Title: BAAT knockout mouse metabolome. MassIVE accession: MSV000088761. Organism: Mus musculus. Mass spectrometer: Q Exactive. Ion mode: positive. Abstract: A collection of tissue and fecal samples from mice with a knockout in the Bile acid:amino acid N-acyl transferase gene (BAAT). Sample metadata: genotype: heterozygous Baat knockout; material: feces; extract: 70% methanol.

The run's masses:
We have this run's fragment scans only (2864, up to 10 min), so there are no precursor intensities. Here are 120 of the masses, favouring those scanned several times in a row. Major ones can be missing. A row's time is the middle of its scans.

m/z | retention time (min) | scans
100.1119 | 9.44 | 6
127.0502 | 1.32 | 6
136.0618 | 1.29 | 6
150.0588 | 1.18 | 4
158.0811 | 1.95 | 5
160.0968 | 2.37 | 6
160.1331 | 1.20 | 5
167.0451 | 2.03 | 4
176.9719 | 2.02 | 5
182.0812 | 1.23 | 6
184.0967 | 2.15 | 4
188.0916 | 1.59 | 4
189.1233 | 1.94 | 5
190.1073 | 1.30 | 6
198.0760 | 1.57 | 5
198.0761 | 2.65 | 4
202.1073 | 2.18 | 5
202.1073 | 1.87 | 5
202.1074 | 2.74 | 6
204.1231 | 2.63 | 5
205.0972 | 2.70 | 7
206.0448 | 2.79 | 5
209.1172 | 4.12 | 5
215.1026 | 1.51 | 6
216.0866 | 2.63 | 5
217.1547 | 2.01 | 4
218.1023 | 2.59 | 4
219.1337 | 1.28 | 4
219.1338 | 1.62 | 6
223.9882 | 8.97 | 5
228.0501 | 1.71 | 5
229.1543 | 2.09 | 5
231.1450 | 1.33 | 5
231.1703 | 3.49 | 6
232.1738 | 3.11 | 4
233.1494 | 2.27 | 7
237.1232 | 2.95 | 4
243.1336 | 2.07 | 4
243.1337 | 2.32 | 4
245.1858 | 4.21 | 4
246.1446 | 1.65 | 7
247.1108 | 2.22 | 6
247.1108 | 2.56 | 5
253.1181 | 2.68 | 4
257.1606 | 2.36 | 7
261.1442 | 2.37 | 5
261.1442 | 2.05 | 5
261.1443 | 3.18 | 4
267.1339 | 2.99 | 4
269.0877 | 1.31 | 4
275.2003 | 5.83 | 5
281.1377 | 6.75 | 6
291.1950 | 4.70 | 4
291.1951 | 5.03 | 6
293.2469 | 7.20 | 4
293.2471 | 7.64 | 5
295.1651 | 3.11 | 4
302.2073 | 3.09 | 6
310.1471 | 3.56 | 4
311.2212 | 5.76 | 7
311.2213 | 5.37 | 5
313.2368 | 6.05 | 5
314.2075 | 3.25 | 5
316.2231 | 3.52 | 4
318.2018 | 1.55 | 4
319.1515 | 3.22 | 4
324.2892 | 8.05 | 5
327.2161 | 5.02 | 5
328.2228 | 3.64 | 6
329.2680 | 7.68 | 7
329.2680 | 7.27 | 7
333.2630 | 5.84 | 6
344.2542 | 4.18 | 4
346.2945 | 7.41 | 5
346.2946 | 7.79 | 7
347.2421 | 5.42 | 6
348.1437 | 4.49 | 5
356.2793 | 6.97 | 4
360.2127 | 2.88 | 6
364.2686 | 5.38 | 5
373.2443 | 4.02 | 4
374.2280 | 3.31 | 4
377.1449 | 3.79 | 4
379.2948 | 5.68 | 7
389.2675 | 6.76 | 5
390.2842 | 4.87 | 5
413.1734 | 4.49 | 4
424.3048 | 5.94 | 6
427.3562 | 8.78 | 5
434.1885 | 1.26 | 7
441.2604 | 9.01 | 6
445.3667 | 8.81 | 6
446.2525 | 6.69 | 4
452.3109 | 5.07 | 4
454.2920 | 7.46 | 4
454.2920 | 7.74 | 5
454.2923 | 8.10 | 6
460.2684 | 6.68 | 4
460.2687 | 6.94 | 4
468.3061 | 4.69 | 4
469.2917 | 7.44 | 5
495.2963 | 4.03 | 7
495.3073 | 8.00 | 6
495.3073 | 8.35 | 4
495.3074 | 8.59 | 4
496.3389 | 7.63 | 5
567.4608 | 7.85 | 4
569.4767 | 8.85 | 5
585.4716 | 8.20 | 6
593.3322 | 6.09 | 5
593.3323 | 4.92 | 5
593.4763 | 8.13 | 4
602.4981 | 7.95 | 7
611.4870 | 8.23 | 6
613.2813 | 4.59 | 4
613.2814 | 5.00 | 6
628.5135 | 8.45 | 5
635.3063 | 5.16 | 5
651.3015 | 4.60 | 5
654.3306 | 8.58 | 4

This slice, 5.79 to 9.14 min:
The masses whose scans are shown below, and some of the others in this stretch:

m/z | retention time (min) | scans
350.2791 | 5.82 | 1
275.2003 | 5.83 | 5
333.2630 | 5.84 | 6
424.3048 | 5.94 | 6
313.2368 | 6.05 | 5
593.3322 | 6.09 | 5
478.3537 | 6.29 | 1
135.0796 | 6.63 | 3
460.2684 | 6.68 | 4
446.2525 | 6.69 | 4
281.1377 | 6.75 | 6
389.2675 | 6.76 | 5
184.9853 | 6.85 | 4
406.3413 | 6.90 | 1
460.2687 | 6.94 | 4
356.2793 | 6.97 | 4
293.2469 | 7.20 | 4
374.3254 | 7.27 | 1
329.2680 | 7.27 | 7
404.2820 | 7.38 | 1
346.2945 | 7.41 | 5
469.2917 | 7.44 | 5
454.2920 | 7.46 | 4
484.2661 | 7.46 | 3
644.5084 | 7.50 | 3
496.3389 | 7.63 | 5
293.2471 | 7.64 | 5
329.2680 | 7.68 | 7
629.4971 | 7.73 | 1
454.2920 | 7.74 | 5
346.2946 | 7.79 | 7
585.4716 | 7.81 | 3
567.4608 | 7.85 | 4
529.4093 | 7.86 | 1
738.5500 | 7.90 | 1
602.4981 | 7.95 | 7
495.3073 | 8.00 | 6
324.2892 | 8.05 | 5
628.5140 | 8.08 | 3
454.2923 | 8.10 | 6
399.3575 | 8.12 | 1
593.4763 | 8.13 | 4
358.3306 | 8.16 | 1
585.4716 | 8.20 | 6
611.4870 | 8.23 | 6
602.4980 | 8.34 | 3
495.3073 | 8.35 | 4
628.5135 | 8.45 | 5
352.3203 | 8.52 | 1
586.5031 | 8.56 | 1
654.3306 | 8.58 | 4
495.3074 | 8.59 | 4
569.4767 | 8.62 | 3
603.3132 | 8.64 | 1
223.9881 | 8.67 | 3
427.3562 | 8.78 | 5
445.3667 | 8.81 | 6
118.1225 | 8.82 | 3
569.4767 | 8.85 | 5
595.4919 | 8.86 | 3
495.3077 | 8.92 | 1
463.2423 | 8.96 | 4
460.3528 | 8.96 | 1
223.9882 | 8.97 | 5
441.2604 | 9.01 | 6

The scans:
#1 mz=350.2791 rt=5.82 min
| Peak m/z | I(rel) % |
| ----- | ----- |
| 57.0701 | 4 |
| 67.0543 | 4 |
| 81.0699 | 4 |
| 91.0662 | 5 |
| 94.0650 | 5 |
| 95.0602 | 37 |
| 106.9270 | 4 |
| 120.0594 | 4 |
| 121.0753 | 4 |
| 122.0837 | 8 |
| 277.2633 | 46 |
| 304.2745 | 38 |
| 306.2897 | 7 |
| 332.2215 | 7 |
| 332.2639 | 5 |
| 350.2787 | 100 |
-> Likely formula C20H35N3O2 ([M+H]+, ion C20H36N3O2+).
Assigned peaks:
- 350.2787 C20H36N3O2+ (precursor)
- 306.2897 C19H36N3+
- 304.2745 C19H34N3+
- 277.2633 C18H33N2+
- 122.0837 C7H10N2+•
- 121.0753 C7H9N2+
- 95.0602 C5H7N2+
- 94.0650 C6H8N+
- 81.0699 C6H9+
- 67.0543 C5H7+
- 57.0701 C4H9+

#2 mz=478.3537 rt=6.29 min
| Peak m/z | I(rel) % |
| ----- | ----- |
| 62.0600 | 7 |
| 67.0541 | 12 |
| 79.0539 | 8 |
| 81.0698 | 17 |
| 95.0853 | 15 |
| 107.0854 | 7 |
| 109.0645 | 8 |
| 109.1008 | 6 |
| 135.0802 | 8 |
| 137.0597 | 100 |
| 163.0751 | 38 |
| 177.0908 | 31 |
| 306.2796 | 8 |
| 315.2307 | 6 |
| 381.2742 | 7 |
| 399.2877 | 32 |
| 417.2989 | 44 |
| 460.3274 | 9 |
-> Low-mass fragments fit 137.0597 C8H9O2+, 135.0802 C9H11O+, 109.1008 C8H13+, 109.0645 C7H9O+, 107.0854 C8H11+, 95.0853 C7H11+, 81.0698 C6H9+, 79.0539 C6H7+, 67.0541 C5H7+, 62.0600 C2H8NO+. Ranked ion formulas (unconfirmed): C28H48NO5+, score 0.45. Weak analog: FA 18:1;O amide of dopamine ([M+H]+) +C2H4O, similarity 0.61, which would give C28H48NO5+.

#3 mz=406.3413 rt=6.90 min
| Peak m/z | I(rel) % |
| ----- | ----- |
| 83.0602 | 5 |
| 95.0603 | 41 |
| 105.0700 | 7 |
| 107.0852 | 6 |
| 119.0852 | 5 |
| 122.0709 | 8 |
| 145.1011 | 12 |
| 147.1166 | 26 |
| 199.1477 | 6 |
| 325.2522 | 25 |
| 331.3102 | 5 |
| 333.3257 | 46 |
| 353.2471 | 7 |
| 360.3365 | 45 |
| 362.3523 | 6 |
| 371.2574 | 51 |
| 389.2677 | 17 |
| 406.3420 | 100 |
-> Likely formula C24H43N3O2 ([M+H]+, ion C24H44N3O2+).
Assigned peaks:
- 406.3420 C24H44N3O2+ (precursor)
- 362.3523 C23H44N3+
- 360.3365 C23H42N3+
- 333.3257 C22H41N2+
- 331.3102 C22H39N2+
- 199.1477 C15H19+
- 147.1166 C11H15+
- 145.1011 C11H13+
- 122.0709 C6H8N3+
- 119.0852 C9H11+
- 107.0852 C8H11+
- 105.0700 C8H9+
- 95.0603 C5H7N2+
- 83.0602 C4H7N2+
Ranked candidates for C24H43N3O2 [M+H]+:
- CCCCCCCCCCCCCCCCCC1NC(C(=O)O)Cc2[nH]cnc21 (in silico) (0.17)
- other (0.83)

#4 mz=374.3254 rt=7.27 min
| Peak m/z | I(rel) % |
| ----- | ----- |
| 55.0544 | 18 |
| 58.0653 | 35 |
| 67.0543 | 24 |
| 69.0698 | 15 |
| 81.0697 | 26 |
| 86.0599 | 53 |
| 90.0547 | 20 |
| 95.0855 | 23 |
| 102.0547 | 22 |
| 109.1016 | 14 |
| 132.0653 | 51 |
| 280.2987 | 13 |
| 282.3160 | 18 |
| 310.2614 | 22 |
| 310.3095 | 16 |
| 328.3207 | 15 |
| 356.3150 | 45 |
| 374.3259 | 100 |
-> Likely formula C21H43NO4 ([M+H]+, ion C21H44NO4+).
Assigned peaks:
- 374.3259 C21H44NO4+ (precursor)
- 356.3150 C21H42NO3+
- 328.3207 C20H42NO2+
- 310.3095 C20H40NO+
- 282.3160 C19H40N+
- 280.2987 C19H38N+
- 132.0653 C5H10NO3+
- 109.1016 C8H13+
- 102.0547 C4H8NO2+
- 95.0855 C7H11+
- 90.0547 C3H8NO2+
- 86.0599 C4H8NO+
- 81.0697 C6H9+
- 69.0698 C5H9+
- 67.0543 C5H7+
- 58.0653 C3H8N+
- 55.0544 C4H7+

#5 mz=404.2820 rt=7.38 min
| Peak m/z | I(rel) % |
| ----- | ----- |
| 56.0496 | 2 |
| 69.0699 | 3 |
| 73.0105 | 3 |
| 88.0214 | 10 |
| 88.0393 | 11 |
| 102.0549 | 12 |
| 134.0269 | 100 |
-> Formula C21H41NO4S ([M+H]+), rings plus double bonds: 2. No structure assigned.
Assigned peaks:
- 134.0269 C4H8NO2S+
- 102.0549 C4H8NO2+
- 88.0393 C3H6NO2+
- 88.0214 C3H6NS+

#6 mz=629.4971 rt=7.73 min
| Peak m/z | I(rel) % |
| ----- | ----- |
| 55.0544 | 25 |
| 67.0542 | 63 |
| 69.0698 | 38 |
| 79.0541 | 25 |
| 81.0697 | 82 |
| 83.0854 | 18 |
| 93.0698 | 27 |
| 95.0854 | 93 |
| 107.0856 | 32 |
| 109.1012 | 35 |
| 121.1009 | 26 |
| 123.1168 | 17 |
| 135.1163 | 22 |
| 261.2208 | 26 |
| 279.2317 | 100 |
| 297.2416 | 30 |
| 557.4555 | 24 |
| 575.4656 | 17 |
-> The ion is C36H69O8+.
Assigned peaks:
- 575.4656 C36H63O5+
- 557.4555 C36H61O4+
- 297.2416 C18H33O3+
- 279.2317 C18H31O2+
- 261.2208 C18H29O+
- 135.1163 C10H15+
- 123.1168 C9H15+
- 121.1009 C9H13+
- 109.1012 C8H13+
- 107.0856 C8H11+
- 95.0854 C7H11+
- 93.0698 C7H9+
- 83.0854 C6H11+
- 81.0697 C6H9+
- 79.0541 C6H7+
- 69.0698 C5H9+
- 67.0542 C5H7+
- 55.0544 C4H7+

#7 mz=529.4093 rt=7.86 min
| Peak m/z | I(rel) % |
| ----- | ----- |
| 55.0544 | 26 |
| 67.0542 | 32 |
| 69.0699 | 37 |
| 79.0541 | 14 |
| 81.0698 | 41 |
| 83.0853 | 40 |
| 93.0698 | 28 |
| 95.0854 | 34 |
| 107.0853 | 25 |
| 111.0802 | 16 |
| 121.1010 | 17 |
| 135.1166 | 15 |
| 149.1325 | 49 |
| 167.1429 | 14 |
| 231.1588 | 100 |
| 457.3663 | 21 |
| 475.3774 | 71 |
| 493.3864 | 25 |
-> Mass differences fit 3 H2O to 475.3774. Ranked ion formulas (unconfirmed): C30H57O7+, score 0.89. Top candidate: [M+H]+ of C30H56O7. Under C30H57O7+: assigned product ions: 493.3864 C30H53O5+, 475.3774 C30H51O4+, 457.3663 C30H49O3+, 231.1588 C12H23O4+, 167.1429 C11H19O+, 149.1325 C11H17+, 135.1166 C10H15+, 121.1010 C9H13+, 111.0802 C7H11O+, 107.0853 C8H11+, 95.0854 C7H11+, 93.0698 C7H9+, 83.0853 C6H11+, 81.0698 C6H9+, 79.0541 C6H7+, 69.0699 C5H9+, 67.0542 C5H7+, 55.0544 C4H7+.

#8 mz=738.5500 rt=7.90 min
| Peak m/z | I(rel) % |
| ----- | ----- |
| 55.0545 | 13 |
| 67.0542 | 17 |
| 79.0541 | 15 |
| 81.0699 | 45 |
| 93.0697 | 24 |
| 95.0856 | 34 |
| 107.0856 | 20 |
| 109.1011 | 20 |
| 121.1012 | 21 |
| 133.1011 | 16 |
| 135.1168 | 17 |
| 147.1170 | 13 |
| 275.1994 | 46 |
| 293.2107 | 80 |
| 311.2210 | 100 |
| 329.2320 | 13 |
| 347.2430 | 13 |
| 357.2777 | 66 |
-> Best ion formula, uncertain: C42H76NO9+.
Assigned peaks:
- 357.2777 C24H37O2+
- 347.2430 C18H35O6+
- 329.2320 C18H33O5+
- 311.2210 C18H31O4+
- 293.2107 C18H29O3+
- 275.1994 C18H27O2+
- 147.1170 C11H15+
- 135.1168 C10H15+
- 133.1011 C10H13+
- 121.1012 C9H13+
- 109.1011 C8H13+
- 107.0856 C8H11+
- 95.0856 C7H11+
- 93.0697 C7H9+
- 81.0699 C6H9+
- 79.0541 C6H7+
- 67.0542 C5H7+
- 55.0545 C4H7+

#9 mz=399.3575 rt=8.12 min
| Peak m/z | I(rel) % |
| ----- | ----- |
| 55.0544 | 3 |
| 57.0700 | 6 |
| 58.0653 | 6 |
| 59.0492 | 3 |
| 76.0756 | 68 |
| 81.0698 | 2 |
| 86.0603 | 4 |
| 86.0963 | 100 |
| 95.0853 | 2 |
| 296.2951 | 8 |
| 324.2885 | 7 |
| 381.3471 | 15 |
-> Likely formula C23H46N2O3 ([M+H]+, ion C23H47N2O3+).
Assigned peaks:
- 381.3471 C23H45N2O2+
- 324.2885 C20H38NO2+
- 296.2951 C19H38NO+
- 86.0963 C5H12N+
- 76.0756 C3H10NO+
- 58.0653 C3H8N+
- 57.0700 C4H9+

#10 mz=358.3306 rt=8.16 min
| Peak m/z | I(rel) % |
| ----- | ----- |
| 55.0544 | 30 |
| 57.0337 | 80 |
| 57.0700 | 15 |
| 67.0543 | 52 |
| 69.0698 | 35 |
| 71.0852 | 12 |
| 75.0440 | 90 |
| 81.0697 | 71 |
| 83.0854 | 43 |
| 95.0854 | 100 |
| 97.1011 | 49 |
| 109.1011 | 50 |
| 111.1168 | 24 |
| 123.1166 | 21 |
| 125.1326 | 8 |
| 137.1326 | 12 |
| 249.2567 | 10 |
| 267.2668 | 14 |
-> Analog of MG 18:0; mass difference -0.9840, +HN -O. So [M+H]+ of C21H43NO3. The link is tentative.
Assigned peaks:
- 137.1326 C10H17+
- 123.1166 C9H15+
- 111.1168 C8H15+
- 109.1011 C8H13+
- 97.1011 C7H13+
- 95.0854 C7H11+
- 83.0854 C6H11+
- 81.0697 C6H9+
- 75.0440 C3H7O2+
- 71.0852 C5H11+
- 69.0698 C5H9+
- 67.0543 C5H7+
- 57.0700 C4H9+
- 57.0337 C3H5O+
- 55.0544 C4H7+

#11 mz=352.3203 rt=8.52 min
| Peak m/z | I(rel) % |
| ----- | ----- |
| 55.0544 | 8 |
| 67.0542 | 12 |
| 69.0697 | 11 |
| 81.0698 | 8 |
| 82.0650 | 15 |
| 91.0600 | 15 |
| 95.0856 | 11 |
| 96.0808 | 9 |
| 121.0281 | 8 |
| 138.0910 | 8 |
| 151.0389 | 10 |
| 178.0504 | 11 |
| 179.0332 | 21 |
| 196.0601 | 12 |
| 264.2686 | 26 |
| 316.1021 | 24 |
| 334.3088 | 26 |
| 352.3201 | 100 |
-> The ion is C22H42NO2+.
Assigned peaks:
- 352.3201 C22H42NO2+ (precursor)
- 334.3088 C22H40NO+
- 264.2686 C18H34N+
- 138.0910 C8H12NO+
- 96.0808 C6H10N+
- 95.0856 C7H11+
- 82.0650 C5H8N+
- 81.0698 C6H9+
- 69.0697 C5H9+
- 67.0542 C5H7+
- 55.0544 C4H7+

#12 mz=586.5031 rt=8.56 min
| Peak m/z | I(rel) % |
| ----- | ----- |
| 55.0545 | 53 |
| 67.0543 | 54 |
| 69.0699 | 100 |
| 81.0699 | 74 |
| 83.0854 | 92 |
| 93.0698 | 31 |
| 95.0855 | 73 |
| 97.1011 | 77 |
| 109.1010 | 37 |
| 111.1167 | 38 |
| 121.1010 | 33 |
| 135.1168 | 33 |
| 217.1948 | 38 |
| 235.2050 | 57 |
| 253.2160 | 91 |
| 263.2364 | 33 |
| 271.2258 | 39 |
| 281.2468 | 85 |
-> Best ion formula, uncertain: C34H68NO6+.
Assigned peaks:
- 281.2468 C18H33O2+
- 271.2258 C16H31O3+
- 263.2364 C18H31O+
- 253.2160 C16H29O2+
- 235.2050 C16H27O+
- 217.1948 C16H25+
- 135.1168 C10H15+
- 121.1010 C9H13+
- 111.1167 C8H15+
- 109.1010 C8H13+
- 97.1011 C7H13+
- 95.0855 C7H11+
- 93.0698 C7H9+
- 83.0854 C6H11+
- 81.0699 C6H9+
- 69.0699 C5H9+
- 67.0543 C5H7+
- 55.0545 C4H7+

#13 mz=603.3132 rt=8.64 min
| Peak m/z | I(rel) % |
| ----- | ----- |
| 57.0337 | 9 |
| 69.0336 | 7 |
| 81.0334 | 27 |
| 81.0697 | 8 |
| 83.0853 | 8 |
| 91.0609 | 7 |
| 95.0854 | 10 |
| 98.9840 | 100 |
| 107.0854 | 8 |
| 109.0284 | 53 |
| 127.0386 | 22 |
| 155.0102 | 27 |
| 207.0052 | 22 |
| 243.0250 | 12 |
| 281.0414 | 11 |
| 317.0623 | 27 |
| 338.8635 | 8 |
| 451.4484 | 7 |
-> Best ion formula, uncertain: C26H52O13P+.
Assigned peaks:
- 317.0623 C9H18O10P+
- 281.0414 C9H14O8P+
- 207.0052 C6H8O6P+
- 155.0102 C3H8O5P+
- 127.0386 C6H7O3+
- 109.0284 C6H5O2+
- 107.0854 C8H11+
- 98.9840 H4O4P+
- 95.0854 C7H11+
- 83.0853 C6H11+
- 81.0697 C6H9+
- 81.0334 C5H5O+
- 69.0336 C4H5O+
- 57.0337 C3H5O+

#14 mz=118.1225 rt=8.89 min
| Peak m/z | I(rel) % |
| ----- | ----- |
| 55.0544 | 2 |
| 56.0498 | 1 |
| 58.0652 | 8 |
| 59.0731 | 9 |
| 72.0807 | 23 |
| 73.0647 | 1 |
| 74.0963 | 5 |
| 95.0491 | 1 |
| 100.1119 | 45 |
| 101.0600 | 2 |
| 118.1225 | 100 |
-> Likely N,N-Diethylethanolamine, CCN(CC)CCO (C6H15NO, [M+H]+).
Assigned peaks:
- 118.1225 C6H16NO+ (precursor)
- 100.1119 C6H14N+
- 74.0963 C4H12N+
- 72.0807 C4H10N+
- 58.0652 C3H8N+
- 55.0544 C4H7+
Ranked candidates for C6H15NO [M+H]+:
- N,N-Diethylethanolamine, CCN(CC)CCO (0.88)
- other (0.12)

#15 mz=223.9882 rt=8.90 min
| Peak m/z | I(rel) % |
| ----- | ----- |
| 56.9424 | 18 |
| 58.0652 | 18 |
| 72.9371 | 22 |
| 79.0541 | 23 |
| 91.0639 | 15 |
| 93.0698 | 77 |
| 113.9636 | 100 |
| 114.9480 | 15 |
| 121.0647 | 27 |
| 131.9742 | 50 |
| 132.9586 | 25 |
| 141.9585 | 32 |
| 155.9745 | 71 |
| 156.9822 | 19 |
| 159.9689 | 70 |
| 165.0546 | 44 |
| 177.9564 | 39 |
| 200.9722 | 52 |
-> Likely inorganic or metal-containing ion.

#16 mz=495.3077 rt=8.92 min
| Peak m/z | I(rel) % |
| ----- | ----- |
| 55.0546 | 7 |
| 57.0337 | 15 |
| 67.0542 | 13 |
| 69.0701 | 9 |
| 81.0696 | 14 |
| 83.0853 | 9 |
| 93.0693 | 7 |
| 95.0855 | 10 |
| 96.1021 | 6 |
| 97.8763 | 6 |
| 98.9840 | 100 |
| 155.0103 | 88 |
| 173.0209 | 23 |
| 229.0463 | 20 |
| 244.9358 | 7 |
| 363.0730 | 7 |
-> Likely formula C24H47O8P ([M+H]+, ion C24H48O8P+). Class: Glycerophospholipids.
Assigned peaks:
- 229.0463 C6H14O7P+
- 173.0209 C3H10O6P+
- 155.0103 C3H8O5P+
- 98.9840 H4O4P+
- 95.0855 C7H11+
- 93.0693 C7H9+
- 83.0853 C6H11+
- 81.0696 C6H9+
- 69.0701 C5H9+
- 67.0542 C5H7+
- 57.0337 C3H5O+
- 55.0546 C4H7+

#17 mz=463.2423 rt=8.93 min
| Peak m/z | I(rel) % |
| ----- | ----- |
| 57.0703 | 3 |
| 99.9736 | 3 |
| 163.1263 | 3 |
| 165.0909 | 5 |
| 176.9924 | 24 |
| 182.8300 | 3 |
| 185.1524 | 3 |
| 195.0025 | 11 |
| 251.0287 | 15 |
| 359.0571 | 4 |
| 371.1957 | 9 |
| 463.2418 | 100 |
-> A weak lead: LPG O-14:1, C20H41O8P, [M+Na]+.
Assigned peaks:
- 463.2418 C20H41NaO8P+ (precursor)
- 371.1957 C17H33NaO5P+
- 251.0287 C6H13NaO7P+
- 195.0025 C3H9NaO6P+
- 185.1524 C11H21O2+
- 176.9924 C3H7NaO5P+
- 165.0909 C10H13O2+
- 57.0703 C4H9+

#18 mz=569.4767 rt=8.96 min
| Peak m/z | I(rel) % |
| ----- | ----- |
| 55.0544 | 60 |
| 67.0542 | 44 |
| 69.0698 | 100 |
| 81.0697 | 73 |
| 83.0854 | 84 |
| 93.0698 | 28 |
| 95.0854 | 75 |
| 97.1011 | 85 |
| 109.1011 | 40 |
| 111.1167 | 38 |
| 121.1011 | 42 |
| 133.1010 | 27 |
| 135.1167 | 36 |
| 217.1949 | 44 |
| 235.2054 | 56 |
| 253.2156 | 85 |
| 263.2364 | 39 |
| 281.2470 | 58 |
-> Best ion formula, uncertain: C34H65O6+.
Assigned peaks:
- 281.2470 C18H33O2+
- 263.2364 C18H31O+
- 253.2156 C16H29O2+
- 235.2054 C16H27O+
- 217.1949 C16H25+
- 135.1167 C10H15+
- 133.1010 C10H13+
- 121.1011 C9H13+
- 111.1167 C8H15+
- 109.1011 C8H13+
- 97.1011 C7H13+
- 95.0854 C7H11+
- 93.0698 C7H9+
- 83.0854 C6H11+
- 81.0697 C6H9+
- 69.0698 C5H9+
- 67.0542 C5H7+
- 55.0544 C4H7+

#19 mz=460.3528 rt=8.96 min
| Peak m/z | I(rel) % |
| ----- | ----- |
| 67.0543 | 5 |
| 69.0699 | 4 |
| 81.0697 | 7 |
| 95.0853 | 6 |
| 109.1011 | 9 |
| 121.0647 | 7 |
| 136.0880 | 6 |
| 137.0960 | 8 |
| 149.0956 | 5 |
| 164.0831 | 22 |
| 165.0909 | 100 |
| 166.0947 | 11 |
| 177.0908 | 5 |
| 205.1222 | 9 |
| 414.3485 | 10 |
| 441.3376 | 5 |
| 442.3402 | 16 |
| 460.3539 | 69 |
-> Ranked ion formulas (unconfirmed): C27H46N3O3+, score 0.89; C25H51NO4P+, score 0.11. Top candidate: [M+H]+ of C27H45N3O3. Under C27H46N3O3+: fragment formulas: 414.3485 C26H44N3O+, 205.1222 C13H17O2+, 177.0908 C11H13O2+, 165.0909 C10H13O2+, 149.0956 C10H13O+, 137.0960 C9H13O+, 121.0647 C8H9O+, 109.1011 C8H13+, 95.0853 C7H11+, 81.0697 C6H9+, 69.0699 C5H9+, 67.0543 C5H7+.

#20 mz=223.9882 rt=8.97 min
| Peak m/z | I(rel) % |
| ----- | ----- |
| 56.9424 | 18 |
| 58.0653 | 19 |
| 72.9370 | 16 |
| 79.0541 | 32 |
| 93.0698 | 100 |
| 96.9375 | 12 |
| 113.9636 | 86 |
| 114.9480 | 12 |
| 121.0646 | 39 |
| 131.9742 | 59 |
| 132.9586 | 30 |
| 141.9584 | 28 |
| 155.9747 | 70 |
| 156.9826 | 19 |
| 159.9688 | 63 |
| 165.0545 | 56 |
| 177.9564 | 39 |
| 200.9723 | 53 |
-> Likely inorganic or metal-containing ion.

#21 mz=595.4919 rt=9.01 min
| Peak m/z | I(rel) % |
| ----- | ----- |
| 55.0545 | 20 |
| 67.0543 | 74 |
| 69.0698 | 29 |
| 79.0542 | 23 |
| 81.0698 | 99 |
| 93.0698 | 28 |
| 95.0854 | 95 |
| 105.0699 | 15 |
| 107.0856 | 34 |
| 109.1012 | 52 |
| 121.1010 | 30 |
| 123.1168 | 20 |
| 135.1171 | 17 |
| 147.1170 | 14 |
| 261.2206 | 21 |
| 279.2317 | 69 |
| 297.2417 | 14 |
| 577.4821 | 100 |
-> Best ion formula, uncertain: C36H67O6+.
Assigned peaks:
- 577.4821 C36H65O5+
- 297.2417 C18H33O3+
- 279.2317 C18H31O2+
- 261.2206 C18H29O+
- 147.1170 C11H15+
- 135.1171 C10H15+
- 123.1168 C9H15+
- 121.1010 C9H13+
- 109.1012 C8H13+
- 107.0856 C8H11+
- 105.0699 C8H9+
- 95.0854 C7H11+
- 93.0698 C7H9+
- 81.0698 C6H9+
- 79.0542 C6H7+
- 69.0698 C5H9+
- 67.0543 C5H7+
- 55.0545 C4H7+

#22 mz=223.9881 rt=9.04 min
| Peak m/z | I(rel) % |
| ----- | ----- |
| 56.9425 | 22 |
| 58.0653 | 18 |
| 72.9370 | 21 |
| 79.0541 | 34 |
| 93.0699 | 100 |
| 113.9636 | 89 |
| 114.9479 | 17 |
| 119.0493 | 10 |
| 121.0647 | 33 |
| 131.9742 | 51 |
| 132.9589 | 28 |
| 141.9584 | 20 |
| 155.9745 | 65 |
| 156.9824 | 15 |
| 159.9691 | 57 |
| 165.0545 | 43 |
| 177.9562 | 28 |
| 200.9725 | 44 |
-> Likely inorganic or metal-containing ion.

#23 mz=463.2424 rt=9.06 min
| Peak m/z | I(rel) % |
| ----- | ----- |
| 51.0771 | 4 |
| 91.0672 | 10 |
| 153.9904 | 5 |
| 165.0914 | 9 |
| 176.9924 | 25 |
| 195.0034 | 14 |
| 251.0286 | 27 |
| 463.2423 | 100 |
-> A weak lead: LPG O-14:1, C20H41O8P, [M+Na]+. A better scan would help confirm this.
Assigned peaks:
- 463.2423 C20H41NaO8P+ (precursor)
- 251.0286 C6H13NaO7P+
- 195.0034 C3H9NaO6P+
- 176.9924 C3H7NaO5P+
- 165.0914 C10H13O2+

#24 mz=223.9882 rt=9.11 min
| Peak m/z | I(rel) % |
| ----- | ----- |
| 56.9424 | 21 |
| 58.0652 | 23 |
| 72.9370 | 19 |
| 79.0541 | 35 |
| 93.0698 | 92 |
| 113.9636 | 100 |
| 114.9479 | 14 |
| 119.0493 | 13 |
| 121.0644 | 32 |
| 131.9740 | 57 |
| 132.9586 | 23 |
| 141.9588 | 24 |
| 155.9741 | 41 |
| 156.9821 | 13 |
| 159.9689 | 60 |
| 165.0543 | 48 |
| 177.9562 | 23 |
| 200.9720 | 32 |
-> Likely inorganic or metal-containing ion.

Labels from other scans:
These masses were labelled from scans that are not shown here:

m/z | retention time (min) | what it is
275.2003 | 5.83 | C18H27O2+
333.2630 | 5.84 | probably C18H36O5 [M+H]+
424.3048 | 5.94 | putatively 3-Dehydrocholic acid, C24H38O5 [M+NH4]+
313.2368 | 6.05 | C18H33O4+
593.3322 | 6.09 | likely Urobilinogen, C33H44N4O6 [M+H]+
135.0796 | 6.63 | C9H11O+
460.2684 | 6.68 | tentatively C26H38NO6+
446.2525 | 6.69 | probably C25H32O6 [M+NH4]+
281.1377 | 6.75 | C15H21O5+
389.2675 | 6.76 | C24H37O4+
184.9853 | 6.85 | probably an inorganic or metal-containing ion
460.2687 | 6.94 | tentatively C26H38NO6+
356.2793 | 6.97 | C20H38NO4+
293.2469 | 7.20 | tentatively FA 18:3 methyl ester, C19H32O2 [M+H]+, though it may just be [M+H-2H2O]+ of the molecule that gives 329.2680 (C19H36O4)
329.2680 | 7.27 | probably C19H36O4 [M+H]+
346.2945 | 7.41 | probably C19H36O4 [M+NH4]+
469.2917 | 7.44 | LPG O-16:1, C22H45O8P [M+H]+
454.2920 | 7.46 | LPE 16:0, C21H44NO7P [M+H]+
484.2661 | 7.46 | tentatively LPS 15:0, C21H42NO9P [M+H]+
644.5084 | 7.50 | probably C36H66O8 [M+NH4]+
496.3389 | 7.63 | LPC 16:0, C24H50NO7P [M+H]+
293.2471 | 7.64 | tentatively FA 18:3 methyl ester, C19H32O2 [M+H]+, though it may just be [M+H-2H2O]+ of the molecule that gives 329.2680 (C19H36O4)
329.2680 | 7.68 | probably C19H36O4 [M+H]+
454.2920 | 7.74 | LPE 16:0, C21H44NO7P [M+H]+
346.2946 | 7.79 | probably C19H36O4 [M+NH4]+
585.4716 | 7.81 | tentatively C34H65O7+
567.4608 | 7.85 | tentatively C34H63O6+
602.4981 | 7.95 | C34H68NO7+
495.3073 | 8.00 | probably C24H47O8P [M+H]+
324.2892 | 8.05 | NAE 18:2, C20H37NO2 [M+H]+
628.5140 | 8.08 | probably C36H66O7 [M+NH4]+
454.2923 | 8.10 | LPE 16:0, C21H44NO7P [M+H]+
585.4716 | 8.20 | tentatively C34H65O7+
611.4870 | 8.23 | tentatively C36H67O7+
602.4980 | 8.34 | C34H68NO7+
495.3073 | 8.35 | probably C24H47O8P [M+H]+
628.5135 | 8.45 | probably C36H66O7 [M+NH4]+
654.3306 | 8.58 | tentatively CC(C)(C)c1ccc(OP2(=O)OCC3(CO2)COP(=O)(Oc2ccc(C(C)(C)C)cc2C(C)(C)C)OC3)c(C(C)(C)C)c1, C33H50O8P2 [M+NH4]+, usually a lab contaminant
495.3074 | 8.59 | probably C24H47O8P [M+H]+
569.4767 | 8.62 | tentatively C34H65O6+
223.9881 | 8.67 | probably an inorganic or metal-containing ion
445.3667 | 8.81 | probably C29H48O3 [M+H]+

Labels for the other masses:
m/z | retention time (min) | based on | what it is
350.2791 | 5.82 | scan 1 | probably C20H35N3O2 [M+H]+
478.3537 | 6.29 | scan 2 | unassigned
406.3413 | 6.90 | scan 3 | probably C24H43N3O2 [M+H]+
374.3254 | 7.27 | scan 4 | probably C21H43NO4 [M+H]+
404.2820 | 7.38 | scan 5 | probably C21H41NO4S [M+H]+
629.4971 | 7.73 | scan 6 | C36H69O8+
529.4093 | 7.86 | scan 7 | unassigned
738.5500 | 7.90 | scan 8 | tentatively C42H76NO9+
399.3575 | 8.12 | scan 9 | probably C23H46N2O3 [M+H]+
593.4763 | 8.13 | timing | probably [M+H-H2O]+ of the molecule that gives 628.5140 (C36H66O7)
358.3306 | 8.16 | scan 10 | probably C21H43NO3 [M+H]+
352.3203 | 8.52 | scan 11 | C22H42NO2+
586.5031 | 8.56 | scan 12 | tentatively C34H68NO6+
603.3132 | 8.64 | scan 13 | tentatively C26H52O13P+
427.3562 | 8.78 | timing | probably [M+H-H2O]+ of the molecule that gives 445.3667 (C29H48O3)
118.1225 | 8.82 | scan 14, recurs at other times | likely N,N-Diethylethanolamine, C6H15NO [M+H]+, usually a lab contaminant (perhaps background, or a peak's tail)
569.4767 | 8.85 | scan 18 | tentatively C34H65O6+
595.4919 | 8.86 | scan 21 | tentatively C36H67O6+
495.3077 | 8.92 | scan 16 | probably C24H47O8P [M+H]+
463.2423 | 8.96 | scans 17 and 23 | tentatively LPG O-14:1, C20H41O8P [M+Na]+
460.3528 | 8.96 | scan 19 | unassigned
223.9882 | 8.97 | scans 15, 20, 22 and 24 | probably an inorganic or metal-containing ion
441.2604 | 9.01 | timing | probably [M+H]+ of the molecule that gives 463.2423 (tentatively LPG O-14:1)

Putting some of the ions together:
- At 8.08 min, 2 masses probably come from one molecule, C36H66O7: 628.5140 [M+NH4]+ and 593.4763 [M+H-H2O]+.
- At 8.81 min, 2 masses probably come from one molecule, C29H48O3: 445.3667 [M+H]+ and 427.3562 [M+H-H2O]+.
- At 8.96 min, 2 masses probably come from one molecule, tentatively LPG O-14:1 (C20H41O8P): 463.2423 [M+Na]+ and 441.2604 [M+H]+.